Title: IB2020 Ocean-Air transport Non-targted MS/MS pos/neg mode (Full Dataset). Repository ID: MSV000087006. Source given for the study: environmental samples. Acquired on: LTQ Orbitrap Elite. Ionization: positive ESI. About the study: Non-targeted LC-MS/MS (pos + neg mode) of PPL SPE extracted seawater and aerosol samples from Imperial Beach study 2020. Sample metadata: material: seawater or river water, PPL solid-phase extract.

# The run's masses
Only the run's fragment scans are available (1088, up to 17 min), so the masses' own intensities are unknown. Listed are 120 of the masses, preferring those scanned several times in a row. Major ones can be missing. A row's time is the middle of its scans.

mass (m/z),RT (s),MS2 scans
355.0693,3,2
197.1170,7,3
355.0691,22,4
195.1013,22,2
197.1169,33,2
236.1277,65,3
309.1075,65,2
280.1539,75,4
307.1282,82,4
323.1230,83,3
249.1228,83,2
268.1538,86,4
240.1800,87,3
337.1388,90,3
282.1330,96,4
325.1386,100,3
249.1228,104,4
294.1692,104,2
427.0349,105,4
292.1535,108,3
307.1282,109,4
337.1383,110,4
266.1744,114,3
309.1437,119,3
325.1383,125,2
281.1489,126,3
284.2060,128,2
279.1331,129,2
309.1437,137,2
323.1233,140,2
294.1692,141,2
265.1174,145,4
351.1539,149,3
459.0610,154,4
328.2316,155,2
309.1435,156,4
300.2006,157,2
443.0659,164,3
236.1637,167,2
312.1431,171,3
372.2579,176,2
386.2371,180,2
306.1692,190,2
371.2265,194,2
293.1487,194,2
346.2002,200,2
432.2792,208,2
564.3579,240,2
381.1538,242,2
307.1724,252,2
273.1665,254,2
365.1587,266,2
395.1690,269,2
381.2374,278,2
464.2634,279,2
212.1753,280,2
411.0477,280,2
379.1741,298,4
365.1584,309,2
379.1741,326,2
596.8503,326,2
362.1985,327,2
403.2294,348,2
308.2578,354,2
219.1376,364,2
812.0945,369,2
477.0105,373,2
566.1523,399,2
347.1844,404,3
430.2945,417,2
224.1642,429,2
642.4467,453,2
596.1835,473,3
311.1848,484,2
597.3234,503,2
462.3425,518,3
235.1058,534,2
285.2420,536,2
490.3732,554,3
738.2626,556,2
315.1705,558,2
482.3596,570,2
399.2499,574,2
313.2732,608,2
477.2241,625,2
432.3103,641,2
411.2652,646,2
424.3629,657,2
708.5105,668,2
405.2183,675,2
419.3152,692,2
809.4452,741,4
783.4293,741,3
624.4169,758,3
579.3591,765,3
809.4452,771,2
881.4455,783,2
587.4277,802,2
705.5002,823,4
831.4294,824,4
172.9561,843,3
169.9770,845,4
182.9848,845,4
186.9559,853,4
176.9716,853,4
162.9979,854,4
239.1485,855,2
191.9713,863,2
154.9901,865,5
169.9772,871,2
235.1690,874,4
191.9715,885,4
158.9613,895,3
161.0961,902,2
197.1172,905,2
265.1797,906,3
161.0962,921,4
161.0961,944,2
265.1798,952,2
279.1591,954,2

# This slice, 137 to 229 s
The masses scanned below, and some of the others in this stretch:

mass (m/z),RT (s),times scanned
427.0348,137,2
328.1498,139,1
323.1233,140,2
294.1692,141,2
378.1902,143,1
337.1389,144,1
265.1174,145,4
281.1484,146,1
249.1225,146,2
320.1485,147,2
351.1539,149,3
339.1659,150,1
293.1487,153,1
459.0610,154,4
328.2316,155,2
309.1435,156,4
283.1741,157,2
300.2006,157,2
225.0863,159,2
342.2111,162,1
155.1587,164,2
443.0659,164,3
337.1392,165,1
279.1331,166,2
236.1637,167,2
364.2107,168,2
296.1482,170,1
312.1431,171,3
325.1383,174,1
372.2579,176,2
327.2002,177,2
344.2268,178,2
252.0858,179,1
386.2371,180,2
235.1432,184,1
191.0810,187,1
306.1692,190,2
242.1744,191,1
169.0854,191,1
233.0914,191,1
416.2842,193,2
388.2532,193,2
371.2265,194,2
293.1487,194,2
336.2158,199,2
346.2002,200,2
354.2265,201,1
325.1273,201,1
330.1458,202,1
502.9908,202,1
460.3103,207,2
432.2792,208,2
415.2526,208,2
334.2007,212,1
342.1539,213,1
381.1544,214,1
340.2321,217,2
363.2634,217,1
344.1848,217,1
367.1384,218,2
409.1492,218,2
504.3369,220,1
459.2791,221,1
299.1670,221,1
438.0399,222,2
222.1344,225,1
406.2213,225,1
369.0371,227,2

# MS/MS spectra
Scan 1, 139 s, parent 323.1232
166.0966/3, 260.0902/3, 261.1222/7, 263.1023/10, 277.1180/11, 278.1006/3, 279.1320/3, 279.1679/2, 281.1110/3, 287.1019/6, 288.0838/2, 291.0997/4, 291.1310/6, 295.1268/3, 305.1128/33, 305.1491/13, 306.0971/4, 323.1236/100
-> Composition C15H19N2O6+; not identified further.

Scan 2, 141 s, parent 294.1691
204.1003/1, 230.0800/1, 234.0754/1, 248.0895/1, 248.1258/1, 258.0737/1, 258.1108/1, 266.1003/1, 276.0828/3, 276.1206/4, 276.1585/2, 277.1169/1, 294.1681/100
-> Likely metal adduct ion. A better scan would help confirm this.

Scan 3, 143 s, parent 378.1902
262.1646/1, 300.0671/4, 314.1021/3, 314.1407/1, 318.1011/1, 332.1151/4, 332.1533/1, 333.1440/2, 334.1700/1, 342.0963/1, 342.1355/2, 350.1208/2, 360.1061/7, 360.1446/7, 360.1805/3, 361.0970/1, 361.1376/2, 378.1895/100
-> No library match. Formula: undetermined.

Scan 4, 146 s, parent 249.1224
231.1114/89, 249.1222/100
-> Ion C13H17N2O3+, likely [M+H]+ of C13H16N2O3; structure open.
Peak assignments:
  249.1222: C13H17N2O3+ precursor
  231.1114: C13H15N2O2+ loss of H2O

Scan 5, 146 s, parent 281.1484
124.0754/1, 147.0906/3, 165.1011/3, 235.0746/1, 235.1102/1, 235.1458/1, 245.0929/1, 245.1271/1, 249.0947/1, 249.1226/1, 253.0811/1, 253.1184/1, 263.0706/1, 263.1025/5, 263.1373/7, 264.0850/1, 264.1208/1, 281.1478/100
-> Tentative composition C14H21N2O4+.
Peak assignments:
  281.1478: C14H21N2O4+ precursor
  264.1208: C14H18NO4+ loss of NH3
  263.1373: C14H19N2O3+ loss of H2O
  249.1226: C13H17N2O3+ loss of CH4O
  245.1271: C14H17N2O2+ loss of 2 H2O
  165.1011: C9H13N2O+ loss of C5H8O3
  147.0906: C9H11N2+ loss of C5H10O4
  124.0754: C7H10NO+ loss of C7H11NO3

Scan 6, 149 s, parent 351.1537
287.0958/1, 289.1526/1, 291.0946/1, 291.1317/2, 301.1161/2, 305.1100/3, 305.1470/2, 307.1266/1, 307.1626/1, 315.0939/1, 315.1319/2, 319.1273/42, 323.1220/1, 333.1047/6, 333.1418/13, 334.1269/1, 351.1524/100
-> Tentative composition C17H23N2O6+.
Peak assignments:
  351.1524: C17H23N2O6+ precursor
  333.1418: C17H21N2O5+ loss of H2O
  319.1273: C16H19N2O5+ loss of CH4O
  315.1319: C17H19N2O4+ loss of 2 H2O
  301.1161: C16H17N2O4+
  291.1317: C15H19N2O4+ loss of C2H4O2

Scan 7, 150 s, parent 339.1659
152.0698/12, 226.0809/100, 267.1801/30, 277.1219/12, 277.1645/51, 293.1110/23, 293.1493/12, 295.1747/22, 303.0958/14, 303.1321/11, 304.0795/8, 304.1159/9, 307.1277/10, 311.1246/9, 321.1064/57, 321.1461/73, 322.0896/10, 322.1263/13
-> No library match. Formula: undetermined. Losses from the precursor: CO2 to 295.1747. By mass alone: 152.0698 C8H10NO2+.

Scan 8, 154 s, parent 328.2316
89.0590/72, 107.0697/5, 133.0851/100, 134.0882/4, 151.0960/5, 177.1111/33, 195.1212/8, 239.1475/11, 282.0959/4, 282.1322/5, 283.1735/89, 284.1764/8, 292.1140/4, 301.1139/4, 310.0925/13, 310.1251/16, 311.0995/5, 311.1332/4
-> Tentatively CCOCCOCCOCCOCCOCCOCCO (C14H30O7, [M+NH4]+). Likely class: Organooxygen compounds.
Possible structures for C14H30O7 [M+NH4]+ (probability):
  CCOCCOCCOCCOCCOCCOCCO (60%)
  other (40%)
Peak assignments:
  283.1735: C12H27O7+ loss of C2H7N
  239.1475: C10H23O6+ loss of C4H11NO
  195.1212: C8H19O5+ loss of C6H15NO2
  177.1111: C8H17O4+
  151.0960: C6H15O4+ loss of C8H19NO3
  133.0851: C6H13O3+
  107.0697: C4H11O3+
  89.0590: C4H9O2+

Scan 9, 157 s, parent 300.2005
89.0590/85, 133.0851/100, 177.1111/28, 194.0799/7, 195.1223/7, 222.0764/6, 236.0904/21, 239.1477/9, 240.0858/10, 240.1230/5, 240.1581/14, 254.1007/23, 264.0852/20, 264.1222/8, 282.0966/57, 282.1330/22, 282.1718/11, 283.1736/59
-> [M+NH4]+ of C12H26O7; a weak lead is Hexaethylene glycol, OCCOCCOCCOCCOCCOCCO or something close to it. A better scan would help confirm this.
Possible structures for C12H26O7 [M+NH4]+ (probability):
  Hexaethylene glycol, OCCOCCOCCOCCOCCOCCO (24%)
  other (76%)
Peak assignments:
  283.1736: C12H27O7+ loss of NH3
  239.1477: C10H23O6+ loss of C2H7NO
  195.1223: C8H19O5+ loss of C4H11NO2
  133.0851: C6H13O3+
  89.0590: C4H9O2+

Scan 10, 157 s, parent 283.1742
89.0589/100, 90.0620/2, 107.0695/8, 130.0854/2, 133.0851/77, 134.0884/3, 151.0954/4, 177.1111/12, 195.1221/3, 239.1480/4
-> Comes out with scan 9, and the two masses fit one molecule, C12H26O7, as [M+NH4]+ there and [M+H]+ here. C12H26O7, seen as [M+H]+. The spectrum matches Hexaethylene glycol, OCCOCCOCCOCCOCCOCCO (MSI level 2). Stereochemistry is not determined.
Peak assignments:
  239.1480: C10H23O6+ loss of C2H4O
  195.1221: C8H19O5+ loss of C4H8O2
  177.1111: C8H17O4+ loss of C4H10O3
  151.0954: C6H15O4+ loss of C6H12O3
  133.0851: C6H13O3+ loss of C6H14O4
  89.0589: C4H9O2+ loss of C8H18O5

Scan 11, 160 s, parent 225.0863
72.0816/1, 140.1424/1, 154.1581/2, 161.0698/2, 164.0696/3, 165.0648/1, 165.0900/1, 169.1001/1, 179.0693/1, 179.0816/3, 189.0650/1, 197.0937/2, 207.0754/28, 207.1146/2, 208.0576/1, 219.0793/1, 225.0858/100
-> Ion C10H13N2O4+, likely [M+H]+ of C10H12N2O4; structure open.
Peak assignments:
  225.0858: C10H13N2O4+ precursor
  207.0754: C10H11N2O3+ loss of H2O
  164.0696: C9H10NO2+ loss of CH3NO2
  161.0698: C9H9N2O+ loss of CH2O2 + H2O

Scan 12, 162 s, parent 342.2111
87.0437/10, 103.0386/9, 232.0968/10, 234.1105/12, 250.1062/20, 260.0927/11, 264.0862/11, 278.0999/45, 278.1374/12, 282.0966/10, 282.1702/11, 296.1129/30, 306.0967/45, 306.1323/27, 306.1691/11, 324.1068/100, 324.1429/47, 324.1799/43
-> Tentative composition C14H32NO8+.

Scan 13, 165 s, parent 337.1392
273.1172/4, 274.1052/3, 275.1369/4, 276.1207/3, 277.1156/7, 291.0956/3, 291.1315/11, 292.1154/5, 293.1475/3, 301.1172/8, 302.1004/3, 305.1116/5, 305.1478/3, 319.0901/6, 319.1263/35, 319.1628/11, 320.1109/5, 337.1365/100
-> Ion C16H21N2O6+, likely [M+H]+ of C16H20N2O6; structure open.
Peak assignments:
  337.1365: C16H21N2O6+ precursor
  320.1109: C16H18NO6+ loss of NH3
  319.1263: C16H19N2O5+ loss of H2O
  305.1116: C15H17N2O5+ loss of CH4O
  302.1004: C16H16NO5+ loss of H2O + NH3
  301.1172: C16H17N2O4+ loss of 2 H2O
  293.1475: C15H21N2O4+ loss of CO2
  292.1154: C15H18NO5+ loss of CH3NO
  291.1315: C15H19N2O4+ loss of CH2O2
  291.0956: C14H15N2O5+ loss of C2H6O
  277.1156: C14H17N2O4+ loss of C2H4O2
  276.1207: C15H18NO4+ loss of CH3NO2
  275.1369: C15H19N2O3+ loss of CH2O3
  274.1052: C15H16NO4+ loss of CH5NO2

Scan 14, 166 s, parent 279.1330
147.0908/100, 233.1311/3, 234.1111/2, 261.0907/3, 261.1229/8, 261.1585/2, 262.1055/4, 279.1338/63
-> [M+H]+ of C14H18N2O4, probably alpha-ribazole, Cc1cc2ncn(C3OC(CO)C(O)C3O)c2cc1C.
Possible structures for C14H18N2O4 [M+H]+ (probability):
  alpha-ribazole, Cc1cc2ncn(C3OC(CO)C(O)C3O)c2cc1C (81%)
  other (19%)
Peak assignments:
  279.1338: C14H19N2O4+ precursor
  262.1055: C14H16NO4+ loss of NH3
  147.0908: C9H11N2+ loss of C5H8O4

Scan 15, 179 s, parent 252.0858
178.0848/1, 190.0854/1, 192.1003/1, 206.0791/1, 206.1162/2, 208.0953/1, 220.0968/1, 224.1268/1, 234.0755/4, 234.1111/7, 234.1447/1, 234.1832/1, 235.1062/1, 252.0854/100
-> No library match. Formula: undetermined. Losses from the precursor: CO2 to 208.0953, CH2O2 to 206.0791.

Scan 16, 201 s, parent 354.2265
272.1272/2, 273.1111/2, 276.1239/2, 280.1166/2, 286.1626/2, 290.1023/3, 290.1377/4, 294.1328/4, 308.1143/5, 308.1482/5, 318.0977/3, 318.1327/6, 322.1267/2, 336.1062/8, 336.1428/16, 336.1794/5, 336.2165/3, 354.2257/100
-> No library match. Formula: undetermined. Losses from the precursor: C5H8 to 286.1626.

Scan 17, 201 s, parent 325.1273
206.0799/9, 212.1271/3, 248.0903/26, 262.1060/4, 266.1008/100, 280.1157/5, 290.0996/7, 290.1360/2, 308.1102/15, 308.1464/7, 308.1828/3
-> Tentative composition C16H21O7+. This spectrum alone may not be enough to confirm it. Much of the strong signal is not assigned to this ion.

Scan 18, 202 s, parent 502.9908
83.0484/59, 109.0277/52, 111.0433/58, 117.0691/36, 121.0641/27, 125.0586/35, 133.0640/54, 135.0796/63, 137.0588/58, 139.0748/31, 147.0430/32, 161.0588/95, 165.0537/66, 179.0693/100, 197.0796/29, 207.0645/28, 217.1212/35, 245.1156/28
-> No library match. Formula: undetermined. By mass alone: 139.0748 C8H11O2+, 135.0796 C9H11O+, 125.0586 C7H9O2+, 121.0641 C8H9O+, 117.0691 C9H9+, 111.0433 C6H7O2+, 109.0277 C6H5O2+, 83.0484 C5H7O+.

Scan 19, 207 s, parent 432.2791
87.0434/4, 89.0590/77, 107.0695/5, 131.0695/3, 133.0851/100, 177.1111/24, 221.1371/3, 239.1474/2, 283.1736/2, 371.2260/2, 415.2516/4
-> [M+NH4]+ of C18H38O10, probably Nonaethylene glycol, OCCOCCOCCOCCOCCOCCOCCOCCOCCO.
Possible structures for C18H38O10 [M+NH4]+ (probability):
  Nonaethylene glycol, OCCOCCOCCOCCOCCOCCOCCOCCOCCO (88%)
  other (12%)
Peak assignments:
  415.2516: C18H39O10+ loss of NH3
  177.1111: C8H17O4+
  133.0851: C6H13O3+
  107.0695: C4H11O3+
  89.0590: C4H9O2+

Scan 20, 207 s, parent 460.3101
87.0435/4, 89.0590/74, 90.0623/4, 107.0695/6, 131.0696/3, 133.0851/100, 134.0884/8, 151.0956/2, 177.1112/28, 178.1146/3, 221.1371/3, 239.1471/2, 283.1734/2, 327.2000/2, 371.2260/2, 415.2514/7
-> Tentatively PEG-10EO, CCOCCOCCOCCOCCOCCOCCOCCOCCOCCO (C20H42O10, [M+NH4]+).
Possible structures for C20H42O10 [M+NH4]+ (probability):
  PEG-10EO, CCOCCOCCOCCOCCOCCOCCOCCOCCOCCO (55%)
  other (45%)
Peak assignments:
  415.2514: C18H39O10+ loss of C2H7N
  177.1112: C8H17O4+
  133.0851: C6H13O3+
  107.0695: C4H11O3+
  89.0590: C4H9O2+

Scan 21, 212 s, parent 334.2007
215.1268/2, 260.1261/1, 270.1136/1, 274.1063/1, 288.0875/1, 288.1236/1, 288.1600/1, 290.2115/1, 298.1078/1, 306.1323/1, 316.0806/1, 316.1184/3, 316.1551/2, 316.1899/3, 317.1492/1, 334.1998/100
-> Tentatively Drotebanol, COc1ccc2c(c1OC)C13CCN(C)C(C2)C1(O)CCC(O)C3 (C19H27NO4, [M+H]+).

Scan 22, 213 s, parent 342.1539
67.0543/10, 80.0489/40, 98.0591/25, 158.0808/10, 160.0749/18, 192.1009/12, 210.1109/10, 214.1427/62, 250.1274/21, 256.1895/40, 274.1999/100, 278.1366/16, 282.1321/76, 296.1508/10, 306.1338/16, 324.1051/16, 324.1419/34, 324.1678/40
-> Composition C16H24NO7+; not identified further.
Peak assignments:
  324.1419: C16H22NO6+ loss of H2O
  282.1321: C14H20NO5+ loss of C2H4O2
  278.1366: C15H20NO4+ loss of CH2O2 + H2O
  250.1274: C10H20NO6+ loss of C6H4O
  214.1427: C11H20NO3+ loss of C5H4O4
  210.1109: C11H16NO3+ loss of C5H8O4
  192.1009: C11H14NO2+ loss of C5H10O5
  160.0749: C10H10NO+ loss of C6H14O6
  158.0808: C7H12NO3+ loss of C9H12O4
  98.0591: C5H8NO+
  80.0489: C5H6N+
  67.0543: C5H7+

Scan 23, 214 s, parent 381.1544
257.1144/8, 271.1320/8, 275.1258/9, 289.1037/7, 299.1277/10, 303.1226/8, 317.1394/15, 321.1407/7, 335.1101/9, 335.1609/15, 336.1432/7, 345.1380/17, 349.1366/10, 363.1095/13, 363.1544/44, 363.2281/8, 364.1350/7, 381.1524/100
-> Composition C19H25O8+; not identified further. A better scan would help confirm this.

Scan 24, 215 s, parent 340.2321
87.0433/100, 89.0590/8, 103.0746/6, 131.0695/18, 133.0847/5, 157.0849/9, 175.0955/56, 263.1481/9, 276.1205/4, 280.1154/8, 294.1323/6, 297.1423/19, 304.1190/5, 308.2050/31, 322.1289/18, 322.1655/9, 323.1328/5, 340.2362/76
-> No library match. Candidate ion formulas, none certain: C15H34NO7+ 0.36. Losses from the precursor: CH4O to 308.2050. By mass alone: 131.0695 C6H11O3+, 103.0746 C5H11O2+, 89.0590 C4H9O2+, 87.0433 C4H7O2+.

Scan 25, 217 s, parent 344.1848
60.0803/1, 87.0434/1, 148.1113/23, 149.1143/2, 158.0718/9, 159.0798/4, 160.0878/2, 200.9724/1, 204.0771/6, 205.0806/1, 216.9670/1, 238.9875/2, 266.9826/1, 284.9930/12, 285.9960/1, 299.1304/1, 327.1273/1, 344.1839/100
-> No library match. Formula: undetermined. By mass alone: 148.1113 C10H14N+, 87.0434 C4H7O2+.

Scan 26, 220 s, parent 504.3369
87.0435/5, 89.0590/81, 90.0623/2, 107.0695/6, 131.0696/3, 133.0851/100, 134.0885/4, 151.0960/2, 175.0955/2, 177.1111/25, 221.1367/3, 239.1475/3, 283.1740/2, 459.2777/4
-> Tentatively CCOCCOCCOCCOCCOCCOCCOCCOCCOCCOCCO (C22H46O11, [M+NH4]+). Likely class: Organooxygen compounds.
Possible structures for C22H46O11 [M+NH4]+ (probability):
  CCOCCOCCOCCOCCOCCOCCOCCOCCOCCOCCO (64%)
  OCCOCCOCCOCCOCCCCOCCOCCOCCOCCOCCO (3%)
  other (33%)
Peak assignments:
  177.1111: C8H17O4+
  133.0851: C6H13O3+
  107.0695: C4H11O3+
  89.0590: C4H9O2+
  87.0435: C4H7O2+

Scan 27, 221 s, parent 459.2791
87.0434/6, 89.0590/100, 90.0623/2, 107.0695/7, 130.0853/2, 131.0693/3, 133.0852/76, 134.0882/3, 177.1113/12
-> [M+H]+ of C20H42O11, probably decaethylene glycol, OCCOCCOCCOCCOCCOCCOCCOCCOCCOCCO.
Possible structures for C20H42O11 [M+H]+ (probability):
  decaethylene glycol, OCCOCCOCCOCCOCCOCCOCCOCCOCCOCCO (72%)
  other (28%)
Peak assignments:
  177.1113: C8H17O4+
  133.0852: C6H13O3+
  107.0695: C4H11O3+
  89.0590: C4H9O2+
  87.0434: C4H7O2+

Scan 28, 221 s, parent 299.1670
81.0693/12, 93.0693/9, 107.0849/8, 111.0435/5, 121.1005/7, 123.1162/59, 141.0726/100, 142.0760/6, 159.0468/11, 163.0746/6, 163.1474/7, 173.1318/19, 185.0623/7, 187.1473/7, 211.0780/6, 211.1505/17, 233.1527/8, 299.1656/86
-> Tentative composition C16H27O3S+. A better scan would help confirm this.
Peak assignments:
  299.1656: C16H27O3S+ precursor
  233.1527: C15H21O2+
  211.1505: C13H23S+ loss of C3H4O3
  211.0780: C11H15O2S+ loss of C5H12O
  187.1473: C14H19+
  185.0623: C9H13O2S+ loss of C7H14O
  173.1318: C13H17+
  163.1474: C12H19+ loss of C4H8O3S
  163.0746: C10H11O2+
  159.0468: C7H11O2S+ loss of C9H16O
  141.0726: C8H13S+ loss of C8H14O3
  123.1162: C9H15+ loss of C7H12O3S
  121.1005: C9H13+ loss of C7H14O3S
  111.0435: C6H7O2+ loss of C10H20OS
  107.0849: C8H11+ loss of C8H16O3S
  93.0693: C7H9+
  81.0693: C6H9+

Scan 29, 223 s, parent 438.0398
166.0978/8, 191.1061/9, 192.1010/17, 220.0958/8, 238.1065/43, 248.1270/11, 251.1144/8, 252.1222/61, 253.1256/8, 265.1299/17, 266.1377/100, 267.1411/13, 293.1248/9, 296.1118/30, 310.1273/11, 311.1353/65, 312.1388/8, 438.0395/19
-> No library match. Formula: undetermined.

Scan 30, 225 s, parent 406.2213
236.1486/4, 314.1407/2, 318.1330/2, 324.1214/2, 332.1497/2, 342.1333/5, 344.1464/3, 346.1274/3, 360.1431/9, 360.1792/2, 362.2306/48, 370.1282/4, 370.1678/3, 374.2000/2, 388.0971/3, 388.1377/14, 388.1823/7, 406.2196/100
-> Reads as calcium adduct ion (CaC16H36N3O6+).

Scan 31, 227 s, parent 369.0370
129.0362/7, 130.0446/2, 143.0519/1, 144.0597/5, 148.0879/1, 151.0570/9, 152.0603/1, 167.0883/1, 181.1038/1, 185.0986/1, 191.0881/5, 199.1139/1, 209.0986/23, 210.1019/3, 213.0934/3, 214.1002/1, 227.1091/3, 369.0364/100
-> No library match. Candidate ion formulas, none certain: C16H18O4PS2+ 0.23.

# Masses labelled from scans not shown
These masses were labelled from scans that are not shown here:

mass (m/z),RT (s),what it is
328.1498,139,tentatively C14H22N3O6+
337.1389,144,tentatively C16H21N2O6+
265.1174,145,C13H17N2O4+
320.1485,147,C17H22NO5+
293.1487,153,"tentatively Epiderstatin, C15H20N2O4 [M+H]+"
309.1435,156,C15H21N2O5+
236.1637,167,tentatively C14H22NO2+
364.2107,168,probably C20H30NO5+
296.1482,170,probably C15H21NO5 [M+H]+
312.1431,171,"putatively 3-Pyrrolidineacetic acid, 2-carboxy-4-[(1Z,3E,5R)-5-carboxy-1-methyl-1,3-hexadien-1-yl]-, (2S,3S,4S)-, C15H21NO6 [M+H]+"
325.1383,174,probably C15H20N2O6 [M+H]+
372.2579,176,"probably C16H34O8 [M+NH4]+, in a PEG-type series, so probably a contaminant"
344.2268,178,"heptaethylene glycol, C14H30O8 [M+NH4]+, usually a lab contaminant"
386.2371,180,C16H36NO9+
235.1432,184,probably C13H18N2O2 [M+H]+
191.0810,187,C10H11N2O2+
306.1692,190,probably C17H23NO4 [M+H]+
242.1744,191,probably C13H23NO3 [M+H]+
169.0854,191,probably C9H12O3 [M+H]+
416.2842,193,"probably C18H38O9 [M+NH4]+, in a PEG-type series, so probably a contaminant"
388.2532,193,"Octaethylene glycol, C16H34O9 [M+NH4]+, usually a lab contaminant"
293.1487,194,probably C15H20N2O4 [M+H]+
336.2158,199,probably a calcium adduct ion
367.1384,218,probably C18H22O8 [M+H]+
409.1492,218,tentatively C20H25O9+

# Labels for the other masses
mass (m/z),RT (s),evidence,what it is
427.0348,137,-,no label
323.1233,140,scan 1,probably C15H19N2O6+
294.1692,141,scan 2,probably a metal adduct ion
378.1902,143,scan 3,no label
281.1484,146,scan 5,tentatively C14H21N2O4+
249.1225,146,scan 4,probably C13H16N2O3 [M+H]+
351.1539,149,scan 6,tentatively C17H23N2O6+
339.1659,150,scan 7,no label
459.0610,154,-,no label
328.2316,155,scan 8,"tentatively CCOCCOCCOCCOCCOCCOCCO, C14H30O7 [M+NH4]+, usually a lab contaminant"
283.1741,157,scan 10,"putatively Hexaethylene glycol, C12H26O7 [M+H]+, usually a lab contaminant"
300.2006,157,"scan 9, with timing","probably [M+NH4]+ of the molecule that gives 283.1741 (putatively Hexaethylene glycol), usually a lab contaminant"
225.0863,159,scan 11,probably C10H12N2O4 [M+H]+
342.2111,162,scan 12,tentatively C14H32NO8+
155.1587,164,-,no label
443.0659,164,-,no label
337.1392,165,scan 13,probably C16H20N2O6 [M+H]+
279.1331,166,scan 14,"likely alpha-ribazole, C14H18N2O4 [M+H]+"
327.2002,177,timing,"probably [M+H]+ of the molecule that gives 344.2268 (heptaethylene glycol), usually a lab contaminant"
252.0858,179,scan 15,no label
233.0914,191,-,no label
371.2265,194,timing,"probably [M+H]+ of the molecule that gives 388.2532 (Octaethylene glycol), usually a lab contaminant"
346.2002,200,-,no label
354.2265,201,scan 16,no label
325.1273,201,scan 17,tentatively C16H21O7+ (the spectrum may be mixed)
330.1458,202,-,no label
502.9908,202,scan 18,no label
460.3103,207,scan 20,"tentatively PEG-10EO, C20H42O10 [M+NH4]+, usually a lab contaminant"
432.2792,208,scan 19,"likely Nonaethylene glycol, C18H38O10 [M+NH4]+, usually a lab contaminant"
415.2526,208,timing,"probably [M+H]+ of the molecule that gives 432.2792 (likely Nonaethylene glycol), usually a lab contaminant"
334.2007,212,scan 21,"tentatively Drotebanol, C19H27NO4 [M+H]+"
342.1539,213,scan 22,C16H24NO7+
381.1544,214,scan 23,probably C19H25O8+
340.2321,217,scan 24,no label
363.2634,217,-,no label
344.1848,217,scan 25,no label
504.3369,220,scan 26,"tentatively CCOCCOCCOCCOCCOCCOCCOCCOCCOCCOCCO, C22H46O11 [M+NH4]+, usually a lab contaminant"
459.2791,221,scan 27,"likely decaethylene glycol, C20H42O11 [M+H]+, usually a lab contaminant"
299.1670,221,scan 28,tentatively C16H27O3S+
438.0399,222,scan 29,no label
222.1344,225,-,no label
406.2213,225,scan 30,probably a calcium adduct ion
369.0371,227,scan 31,no label

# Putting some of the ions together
- At 157 s, 2 masses probably come from one molecule, putatively Hexaethylene glycol (C12H26O7), usually a lab contaminant: 283.1741 [M+H]+ and 300.2006 [M+NH4]+.
- At 178 s, 2 masses probably come from one molecule, heptaethylene glycol (C14H30O8), usually a lab contaminant: 344.2268 [M+NH4]+ and 327.2002 [M+H]+.
- At 193 s, 2 masses probably come from one molecule, Octaethylene glycol (C16H34O9), usually a lab contaminant: 388.2532 [M+NH4]+ and 371.2265 [M+H]+.
- At 208 s, 2 masses probably come from one molecule, likely Nonaethylene glycol (C18H38O10), usually a lab contaminant: 432.2792 [M+NH4]+ and 415.2526 [M+H]+.